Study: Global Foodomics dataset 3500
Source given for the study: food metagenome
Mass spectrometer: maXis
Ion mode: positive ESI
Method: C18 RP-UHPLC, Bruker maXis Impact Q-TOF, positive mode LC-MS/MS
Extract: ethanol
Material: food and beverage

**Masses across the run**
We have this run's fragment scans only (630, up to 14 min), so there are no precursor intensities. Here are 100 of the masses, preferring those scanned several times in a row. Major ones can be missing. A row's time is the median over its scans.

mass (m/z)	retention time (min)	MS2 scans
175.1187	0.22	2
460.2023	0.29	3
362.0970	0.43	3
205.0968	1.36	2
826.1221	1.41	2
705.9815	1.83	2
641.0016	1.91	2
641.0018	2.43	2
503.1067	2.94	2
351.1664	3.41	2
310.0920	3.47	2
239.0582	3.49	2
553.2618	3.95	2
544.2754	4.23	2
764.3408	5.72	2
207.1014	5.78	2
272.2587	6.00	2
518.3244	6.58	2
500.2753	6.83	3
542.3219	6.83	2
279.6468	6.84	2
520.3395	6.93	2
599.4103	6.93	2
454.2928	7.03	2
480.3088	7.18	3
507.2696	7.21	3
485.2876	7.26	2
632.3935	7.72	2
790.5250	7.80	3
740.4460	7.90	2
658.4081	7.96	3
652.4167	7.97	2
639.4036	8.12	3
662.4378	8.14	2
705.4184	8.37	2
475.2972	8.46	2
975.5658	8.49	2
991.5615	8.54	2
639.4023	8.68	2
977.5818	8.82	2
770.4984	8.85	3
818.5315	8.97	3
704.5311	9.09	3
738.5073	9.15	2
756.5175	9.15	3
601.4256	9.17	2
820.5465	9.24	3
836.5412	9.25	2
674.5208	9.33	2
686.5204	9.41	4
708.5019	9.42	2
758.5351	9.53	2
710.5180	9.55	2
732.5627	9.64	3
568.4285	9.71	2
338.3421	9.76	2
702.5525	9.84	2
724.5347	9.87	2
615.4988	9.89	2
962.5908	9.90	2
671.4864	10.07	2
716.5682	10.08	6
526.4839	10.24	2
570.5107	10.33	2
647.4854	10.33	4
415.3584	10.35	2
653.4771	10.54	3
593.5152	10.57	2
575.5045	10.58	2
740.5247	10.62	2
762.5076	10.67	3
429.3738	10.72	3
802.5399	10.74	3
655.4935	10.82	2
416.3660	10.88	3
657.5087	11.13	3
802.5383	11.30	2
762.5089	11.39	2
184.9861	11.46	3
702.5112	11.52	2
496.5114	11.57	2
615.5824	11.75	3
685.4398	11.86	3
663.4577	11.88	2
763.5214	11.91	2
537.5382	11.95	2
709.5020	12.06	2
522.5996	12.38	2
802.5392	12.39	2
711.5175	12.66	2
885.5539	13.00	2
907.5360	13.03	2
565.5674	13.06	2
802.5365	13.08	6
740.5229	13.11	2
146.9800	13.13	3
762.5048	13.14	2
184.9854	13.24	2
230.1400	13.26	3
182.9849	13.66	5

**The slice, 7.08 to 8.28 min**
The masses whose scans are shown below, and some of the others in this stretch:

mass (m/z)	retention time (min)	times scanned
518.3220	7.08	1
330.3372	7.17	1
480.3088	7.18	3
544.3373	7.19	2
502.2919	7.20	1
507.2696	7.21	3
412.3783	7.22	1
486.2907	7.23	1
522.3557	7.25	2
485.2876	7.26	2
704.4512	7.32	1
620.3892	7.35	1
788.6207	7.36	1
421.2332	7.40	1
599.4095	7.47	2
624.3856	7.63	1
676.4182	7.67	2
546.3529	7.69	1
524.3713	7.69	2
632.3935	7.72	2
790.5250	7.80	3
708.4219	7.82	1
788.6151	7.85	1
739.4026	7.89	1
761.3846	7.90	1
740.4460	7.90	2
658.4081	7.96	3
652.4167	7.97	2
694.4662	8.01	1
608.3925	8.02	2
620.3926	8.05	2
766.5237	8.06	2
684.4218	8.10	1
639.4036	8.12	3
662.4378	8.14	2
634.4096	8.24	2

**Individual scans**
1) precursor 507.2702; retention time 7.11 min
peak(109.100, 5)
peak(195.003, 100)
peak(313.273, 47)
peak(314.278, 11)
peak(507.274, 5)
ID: Probably LPG 16:0, C22H45O9P, as [M+Na]+.
Fragment ions:
  507.274 C22H45NaO9P+ precursor
  313.273 C19H37O3+ (loss of C3H8NaO6P)
  195.003 C3H9NaO6P+

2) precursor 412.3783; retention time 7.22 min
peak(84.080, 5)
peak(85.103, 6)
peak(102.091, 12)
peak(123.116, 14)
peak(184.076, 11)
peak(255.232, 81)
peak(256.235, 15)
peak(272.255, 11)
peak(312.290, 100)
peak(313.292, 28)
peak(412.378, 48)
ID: Likely formula C25H49NO3 ([M+H]+, ion C25H50NO3+).
Structure candidates for C25H49NO3 [M+H]+, most likely first:
  CCCCCCCCCCCCCC(=O)OCCN1C(C)(C)CC(O)CC1(C)C (in silico) 20%
  none of these 80%
Fragment ions:
  412.378 C25H50NO3+ precursor
  312.290 C19H38NO2+ (loss of C6H12O)
  255.232 C16H31O2+ (loss of C9H19NO)
  102.091 C5H12NO+

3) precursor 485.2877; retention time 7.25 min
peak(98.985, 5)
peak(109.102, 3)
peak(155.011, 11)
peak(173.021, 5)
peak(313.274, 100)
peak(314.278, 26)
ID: Comes out with scan 1, and together they fit one molecule, C22H45O9P, as [M+Na]+ there and [M+H]+ here. LPG 16:0, C22H45O9P, [M+H]+ (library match). (lysophosphatidylglycerol).
Fragment ions:
  313.274 C19H37O3+ (loss of C3H9O6P)
  173.021 C3H10O6P+
  155.011 C3H8O5P+
  109.102 C8H13+

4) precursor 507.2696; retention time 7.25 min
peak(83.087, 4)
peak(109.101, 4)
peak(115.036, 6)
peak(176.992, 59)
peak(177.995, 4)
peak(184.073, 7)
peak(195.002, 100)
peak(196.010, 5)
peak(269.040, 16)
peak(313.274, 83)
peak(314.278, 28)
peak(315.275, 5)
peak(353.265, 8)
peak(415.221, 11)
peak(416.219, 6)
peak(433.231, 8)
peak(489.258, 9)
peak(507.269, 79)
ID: Ion formula C22H45NaO9P+; adduct and structure open. A better scan would help confirm this.

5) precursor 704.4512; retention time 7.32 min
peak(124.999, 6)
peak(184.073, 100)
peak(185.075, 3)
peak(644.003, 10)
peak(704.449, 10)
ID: Likely formula C36H66NO10P ([M+H]+, ion C36H67NO10P+). Likely class: Glycerophospholipids.
Fragment ions:
  704.449 C36H67NO10P+ precursor
  184.073 C5H15NO4P+
  124.999 C2H6O4P+

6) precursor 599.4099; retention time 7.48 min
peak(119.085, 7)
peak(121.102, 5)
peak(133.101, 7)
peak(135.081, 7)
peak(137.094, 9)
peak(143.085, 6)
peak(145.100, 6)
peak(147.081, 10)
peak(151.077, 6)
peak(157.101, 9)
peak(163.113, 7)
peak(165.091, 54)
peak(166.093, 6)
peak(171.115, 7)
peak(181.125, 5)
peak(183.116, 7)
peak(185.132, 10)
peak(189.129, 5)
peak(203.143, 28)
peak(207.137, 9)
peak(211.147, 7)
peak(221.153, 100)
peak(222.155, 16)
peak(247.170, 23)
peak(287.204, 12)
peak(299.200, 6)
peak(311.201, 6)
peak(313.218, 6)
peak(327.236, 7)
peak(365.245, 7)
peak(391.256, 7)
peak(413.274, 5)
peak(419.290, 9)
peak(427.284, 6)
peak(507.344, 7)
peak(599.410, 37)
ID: Ion formula probably C40H55O4+. Likely class: Prenol lipids.
Fragment ions:
  599.410 C40H55O4+ precursor
  427.284 C27H39O4+ (loss of C13H16)
  313.218 C21H29O2+
  311.201 C21H27O2+
  299.200 C20H27O2+
  247.170 C16H23O2+
  221.153 C14H21O2+
  207.137 C13H19O2+
  203.143 C14H19O+
  189.129 C13H17O+
  185.132 C14H17+
  165.091 C10H13O2+
  163.113 C11H15O+
  157.101 C12H13+
  147.081 C10H11O+
  143.085 C11H11+
  135.081 C9H11O+
  133.101 C10H13+
  121.102 C9H13+
  119.085 C9H11+

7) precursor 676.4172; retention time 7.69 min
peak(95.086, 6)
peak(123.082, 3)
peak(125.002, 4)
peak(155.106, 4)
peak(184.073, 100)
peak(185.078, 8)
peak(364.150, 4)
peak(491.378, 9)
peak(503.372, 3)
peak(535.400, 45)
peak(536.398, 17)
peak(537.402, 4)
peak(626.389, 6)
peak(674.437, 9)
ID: Ion formula C34H63NO10P+; adduct and structure open.
Fragment ions:
  536.398 C31H54NO6+ (loss of C3H9O4P)
  535.400 C32H55O6+ (loss of C2H8NO4P)
  184.073 C5H15NO4P+
  95.086 C7H11+

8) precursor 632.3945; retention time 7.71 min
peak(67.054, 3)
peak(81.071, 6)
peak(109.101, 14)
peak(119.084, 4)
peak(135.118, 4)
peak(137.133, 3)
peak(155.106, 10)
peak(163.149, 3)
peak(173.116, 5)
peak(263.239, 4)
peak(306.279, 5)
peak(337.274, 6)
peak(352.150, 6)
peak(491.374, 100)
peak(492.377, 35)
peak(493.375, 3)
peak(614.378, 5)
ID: Ion formula C32H59NO9P+; adduct and structure open. Likely class: Glycerophospholipids.
Fragment ions:
  491.374 C30H51O5+ (loss of C2H8NO4P)
  337.274 C21H37O3+
  306.279 C20H36NO+
  155.106 C9H15O2+
  109.101 C8H13+

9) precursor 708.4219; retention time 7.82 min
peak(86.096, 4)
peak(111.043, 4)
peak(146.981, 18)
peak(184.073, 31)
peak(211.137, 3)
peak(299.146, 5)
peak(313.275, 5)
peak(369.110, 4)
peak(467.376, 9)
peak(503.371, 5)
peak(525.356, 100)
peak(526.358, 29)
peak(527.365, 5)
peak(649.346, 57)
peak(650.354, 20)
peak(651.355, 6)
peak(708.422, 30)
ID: Ion formula probably C36H64NNaO9P+.
Structure candidates for C36H64NO9P [M+Na]+, most likely first:
  CCCCCCCCCCCCCCCC(=O)OCC(COP(=O)([O-])OCC[N+](C)(C)C)OC(=O)CCCCCOc1ccccc1 (in silico) 13%
  none of these 87%
Fragment ions:
  708.422 C36H64NNaO9P+ precursor
  650.354 C33H56NaO9P+•
  649.346 C33H55NaO9P+ (loss of C3H9N)
  503.371 C29H52NaO5+
  467.376 C28H51O5+
  313.275 C19H37O3+
  299.146 C13H24NaO6+
  146.981 C2H5NaO4P+

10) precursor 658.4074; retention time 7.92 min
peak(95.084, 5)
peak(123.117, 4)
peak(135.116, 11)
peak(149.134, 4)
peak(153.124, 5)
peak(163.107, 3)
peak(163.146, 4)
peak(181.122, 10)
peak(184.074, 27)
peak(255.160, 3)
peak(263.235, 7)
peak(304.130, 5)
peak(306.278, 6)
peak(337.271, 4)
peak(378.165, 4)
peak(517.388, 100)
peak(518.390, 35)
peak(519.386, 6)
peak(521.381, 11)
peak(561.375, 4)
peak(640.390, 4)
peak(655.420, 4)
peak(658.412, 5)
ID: Ion formula probably C34H61NO9P+. Likely class: Glycerophospholipids.
Fragment ions:
  658.412 C34H61NO9P+ precursor
  517.388 C32H53O5+ (loss of C2H8NO4P)
  304.130 C13H23NO5P+
  184.074 C5H15NO4P+
  181.122 C11H17O2+
  135.116 C10H15+

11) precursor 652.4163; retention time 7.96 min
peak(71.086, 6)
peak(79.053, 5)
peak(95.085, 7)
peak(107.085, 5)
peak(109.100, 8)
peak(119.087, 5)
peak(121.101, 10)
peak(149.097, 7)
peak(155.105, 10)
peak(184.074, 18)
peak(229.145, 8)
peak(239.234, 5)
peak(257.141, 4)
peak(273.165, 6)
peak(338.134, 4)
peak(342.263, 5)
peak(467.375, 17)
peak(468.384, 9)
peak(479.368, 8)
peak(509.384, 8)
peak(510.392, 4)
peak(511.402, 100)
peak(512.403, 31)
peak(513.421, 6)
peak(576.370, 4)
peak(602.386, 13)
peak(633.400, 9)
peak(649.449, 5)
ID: Fragments with one fitting formula: 149.097 C10H13O+, 121.101 C9H13+, 95.085 C7H11+, 71.086 C5H11+. Formula candidates: C30H64NNaO10P+ 0.12.

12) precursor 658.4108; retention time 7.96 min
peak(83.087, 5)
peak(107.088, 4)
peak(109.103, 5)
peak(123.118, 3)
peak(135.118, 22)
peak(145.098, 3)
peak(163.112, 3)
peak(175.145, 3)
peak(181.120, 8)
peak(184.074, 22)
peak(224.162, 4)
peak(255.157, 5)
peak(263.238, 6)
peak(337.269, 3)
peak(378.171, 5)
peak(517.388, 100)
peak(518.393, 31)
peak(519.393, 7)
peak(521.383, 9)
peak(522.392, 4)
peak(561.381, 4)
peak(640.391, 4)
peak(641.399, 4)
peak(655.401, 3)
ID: Ion formula probably C34H61NO9P+. Likely class: Glycerophospholipids.
Fragment ions:
  522.392 C27H57NO6P+ (loss of C7H4O3)
  521.383 C31H53O6+ (loss of C3H8NO3P)
  517.388 C32H53O5+ (loss of C2H8NO4P)
  263.238 C18H31O+
  184.074 C5H15NO4P+
  135.118 C10H15+

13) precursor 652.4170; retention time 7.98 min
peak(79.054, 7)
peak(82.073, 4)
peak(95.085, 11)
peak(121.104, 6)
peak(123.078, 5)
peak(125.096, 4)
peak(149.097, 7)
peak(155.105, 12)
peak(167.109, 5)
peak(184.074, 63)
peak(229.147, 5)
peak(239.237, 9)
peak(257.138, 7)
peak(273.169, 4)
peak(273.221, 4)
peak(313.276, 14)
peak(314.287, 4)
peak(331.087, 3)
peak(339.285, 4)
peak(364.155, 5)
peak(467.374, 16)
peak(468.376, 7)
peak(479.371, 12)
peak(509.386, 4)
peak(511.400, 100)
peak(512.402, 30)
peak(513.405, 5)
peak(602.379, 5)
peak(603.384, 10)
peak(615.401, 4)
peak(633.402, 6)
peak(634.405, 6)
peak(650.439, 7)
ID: Ion formula C32H63NO10P+; adduct and structure open.
Fragment ions:
  511.400 C30H55O6+ (loss of C2H8NO4P)
  467.374 C28H51O5+ (loss of C4H12NO5P)
  313.276 C19H37O3+
  273.169 C14H25O5+
  257.138 C13H21O5+
  239.237 C16H31O+
  184.074 C5H15NO4P+
  149.097 C10H13O+
  125.096 C8H13O+
  95.085 C7H11+
  79.054 C6H7+

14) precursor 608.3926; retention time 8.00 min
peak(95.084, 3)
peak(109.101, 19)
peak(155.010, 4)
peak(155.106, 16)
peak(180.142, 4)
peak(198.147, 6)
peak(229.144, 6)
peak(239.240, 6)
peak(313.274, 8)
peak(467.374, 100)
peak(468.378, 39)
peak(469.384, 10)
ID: Ion formula C30H59NO9P+; adduct and structure open. Likely class: Glycerophospholipids.
Fragment ions:
  467.374 C28H51O5+ (loss of C2H8NO4P)
  313.274 C19H37O3+
  229.144 C12H21O4+
  155.106 C9H15O2+
  109.101 C8H13+

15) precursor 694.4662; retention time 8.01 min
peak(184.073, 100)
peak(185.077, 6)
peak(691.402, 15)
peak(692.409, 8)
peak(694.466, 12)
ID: Ion formula C35H69NO10P+; adduct and structure open.
Fragment ions:
  694.466 C35H69NO10P+ precursor
  184.073 C5H15NO4P+

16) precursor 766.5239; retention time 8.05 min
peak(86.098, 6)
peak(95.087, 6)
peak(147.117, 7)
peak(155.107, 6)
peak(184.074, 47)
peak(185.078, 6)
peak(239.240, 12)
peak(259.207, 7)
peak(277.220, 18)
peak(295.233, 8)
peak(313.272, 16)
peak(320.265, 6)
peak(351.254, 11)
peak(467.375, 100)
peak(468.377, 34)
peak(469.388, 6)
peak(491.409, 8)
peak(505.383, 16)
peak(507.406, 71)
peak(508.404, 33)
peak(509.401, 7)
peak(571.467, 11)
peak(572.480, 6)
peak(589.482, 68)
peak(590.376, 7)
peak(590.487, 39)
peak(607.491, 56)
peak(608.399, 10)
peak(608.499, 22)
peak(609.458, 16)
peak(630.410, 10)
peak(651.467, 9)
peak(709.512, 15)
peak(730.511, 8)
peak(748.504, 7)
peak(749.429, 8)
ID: Tentatively the lipid PE 34:1;O3 (C39H76NO11P, [M+H]+).
Fragment ions:
  608.499 C37H68O6+•
  589.482 C37H65O5+
  572.480 C33H67NO4P+ (loss of C6H10O7)
  508.404 C31H57O3P+•
  507.406 C31H55O5+
  491.409 C31H55O4+
  469.388 C28H53O5+
  467.375 C28H51O5+
  351.254 C21H35O4+
  259.207 C18H27O+
  184.074 C5H15NO4P+
  155.107 C9H15O2+
  147.117 C11H15+

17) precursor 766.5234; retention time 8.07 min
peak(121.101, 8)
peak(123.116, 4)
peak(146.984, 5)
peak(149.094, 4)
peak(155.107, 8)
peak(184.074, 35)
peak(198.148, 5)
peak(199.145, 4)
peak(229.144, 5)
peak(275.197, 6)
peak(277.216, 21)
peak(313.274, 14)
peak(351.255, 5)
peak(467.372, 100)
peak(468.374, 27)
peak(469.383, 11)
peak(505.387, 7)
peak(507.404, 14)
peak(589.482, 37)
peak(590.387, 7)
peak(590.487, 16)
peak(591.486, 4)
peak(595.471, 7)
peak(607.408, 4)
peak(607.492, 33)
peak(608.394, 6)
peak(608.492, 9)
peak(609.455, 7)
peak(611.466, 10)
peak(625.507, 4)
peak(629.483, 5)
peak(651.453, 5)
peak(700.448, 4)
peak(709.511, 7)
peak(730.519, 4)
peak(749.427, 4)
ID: Fragments with one fitting formula: 155.107 C9H15O2+, 121.101 C9H13+.

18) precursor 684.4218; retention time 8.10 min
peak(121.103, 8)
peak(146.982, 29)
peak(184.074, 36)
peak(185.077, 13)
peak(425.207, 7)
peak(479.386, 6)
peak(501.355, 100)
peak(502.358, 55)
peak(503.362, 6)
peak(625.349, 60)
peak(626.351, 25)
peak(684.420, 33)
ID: Tentatively the lipid PS O-28:2 (C34H64NO9P, [M+Na]+). This ion alone may not settle the call.
Fragment ions:
  684.420 C34H64NNaO9P+ precursor
  625.349 C31H55NaO9P+ (loss of C3H9N)
  425.207 C20H35NaO6P+
  146.982 C2H5NaO4P+

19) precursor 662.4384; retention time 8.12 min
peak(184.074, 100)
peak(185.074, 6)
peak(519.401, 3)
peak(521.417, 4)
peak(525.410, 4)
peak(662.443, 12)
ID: Elutes with scan 18, and together they fit one molecule, C34H64NO9P, as [M+Na]+ there and [M+H]+ here. Probably PS O-28:2, C34H64NO9P, as [M+H]+.
Fragment ions:
  662.443 C34H65NO9P+ precursor
  525.410 C31H58O4P+ (loss of C3H7NO5)
  184.074 C5H15NO4P+

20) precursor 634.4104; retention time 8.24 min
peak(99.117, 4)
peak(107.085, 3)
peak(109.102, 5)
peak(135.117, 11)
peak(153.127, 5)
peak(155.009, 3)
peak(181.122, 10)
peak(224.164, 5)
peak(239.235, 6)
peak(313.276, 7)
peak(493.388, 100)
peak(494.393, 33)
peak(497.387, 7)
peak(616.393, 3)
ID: Ion formula C32H61NO9P+; adduct and structure open. Likely class: Glycerophospholipids.
Fragment ions:
  497.387 C29H53O6+ (loss of C3H8NO3P)
  493.388 C30H53O5+ (loss of C2H8NO4P)
  181.122 C11H17O2+
  153.127 C10H17O+
  135.117 C10H15+
  109.102 C8H13+
  99.117 C7H15+

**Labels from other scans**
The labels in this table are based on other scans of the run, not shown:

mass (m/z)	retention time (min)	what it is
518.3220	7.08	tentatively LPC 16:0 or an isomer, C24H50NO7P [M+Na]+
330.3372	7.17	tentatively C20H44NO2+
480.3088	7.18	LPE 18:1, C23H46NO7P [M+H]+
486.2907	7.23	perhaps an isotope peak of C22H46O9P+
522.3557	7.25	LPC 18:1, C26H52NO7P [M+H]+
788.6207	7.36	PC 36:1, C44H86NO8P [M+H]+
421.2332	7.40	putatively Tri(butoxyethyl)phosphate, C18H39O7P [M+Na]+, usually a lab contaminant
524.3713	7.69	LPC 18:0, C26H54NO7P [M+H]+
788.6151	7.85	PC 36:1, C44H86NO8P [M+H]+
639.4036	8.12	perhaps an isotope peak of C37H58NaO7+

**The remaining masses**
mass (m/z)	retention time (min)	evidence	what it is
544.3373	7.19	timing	probably [M+Na]+ of the molecule that gives 522.3557 (LPC 18:1)
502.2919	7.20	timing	probably [M+Na]+ of the molecule that gives 480.3088 (LPE 18:1)
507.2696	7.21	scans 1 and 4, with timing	probably [M+Na]+ of the molecule that gives 485.2876 (putatively LPG 16:0)
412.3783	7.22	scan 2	probably C25H49NO3 [M+H]+
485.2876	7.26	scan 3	putatively LPG 16:0, C22H45O9P [M+H]+
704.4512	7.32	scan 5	probably C36H66NO10P [M+H]+
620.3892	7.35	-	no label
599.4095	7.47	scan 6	tentatively C40H55O4+
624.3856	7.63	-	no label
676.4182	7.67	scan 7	C34H63NO10P+
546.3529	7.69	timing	probably [M+Na]+ of the molecule that gives 524.3713 (LPC 18:0)
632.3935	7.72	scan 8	C32H59NO9P+
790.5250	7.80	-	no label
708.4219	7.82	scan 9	tentatively C36H64NNaO9P+
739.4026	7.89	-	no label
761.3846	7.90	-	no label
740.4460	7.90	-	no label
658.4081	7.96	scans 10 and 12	tentatively C34H61NO9P+
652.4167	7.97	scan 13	C32H63NO10P+
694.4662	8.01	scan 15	C35H69NO10P+
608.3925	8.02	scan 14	C30H59NO9P+
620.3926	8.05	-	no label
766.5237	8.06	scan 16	tentatively PE 34:1;O3, C39H76NO11P [M+H]+
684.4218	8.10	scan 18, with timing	probably [M+Na]+ of the molecule that gives 662.4378 (likely PS O-28:2)
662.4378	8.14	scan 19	likely PS O-28:2, C34H64NO9P [M+H]+
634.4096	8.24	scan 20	C32H61NO9P+

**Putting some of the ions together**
- At 7.18 min, 2 masses probably come from one molecule, LPE 18:1 (C23H46NO7P): 480.3088 [M+H]+ and 502.2919 [M+Na]+.
- At 7.25 min, 2 masses probably come from one molecule, LPC 18:1 (C26H52NO7P): 522.3557 [M+H]+ and 544.3373 [M+Na]+.
- At 7.26 min, 2 masses probably come from one molecule, putatively LPG 16:0 (C22H45O9P): 485.2876 [M+H]+ and 507.2696 [M+Na]+.
- At 7.69 min, 2 masses probably come from one molecule, LPC 18:0 (C26H54NO7P): 524.3713 [M+H]+ and 546.3529 [M+Na]+.
- At 8.14 min, 2 masses probably come from one molecule, likely PS O-28:2 (C34H64NO9P): 662.4378 [M+H]+ and 684.4218 [M+Na]+.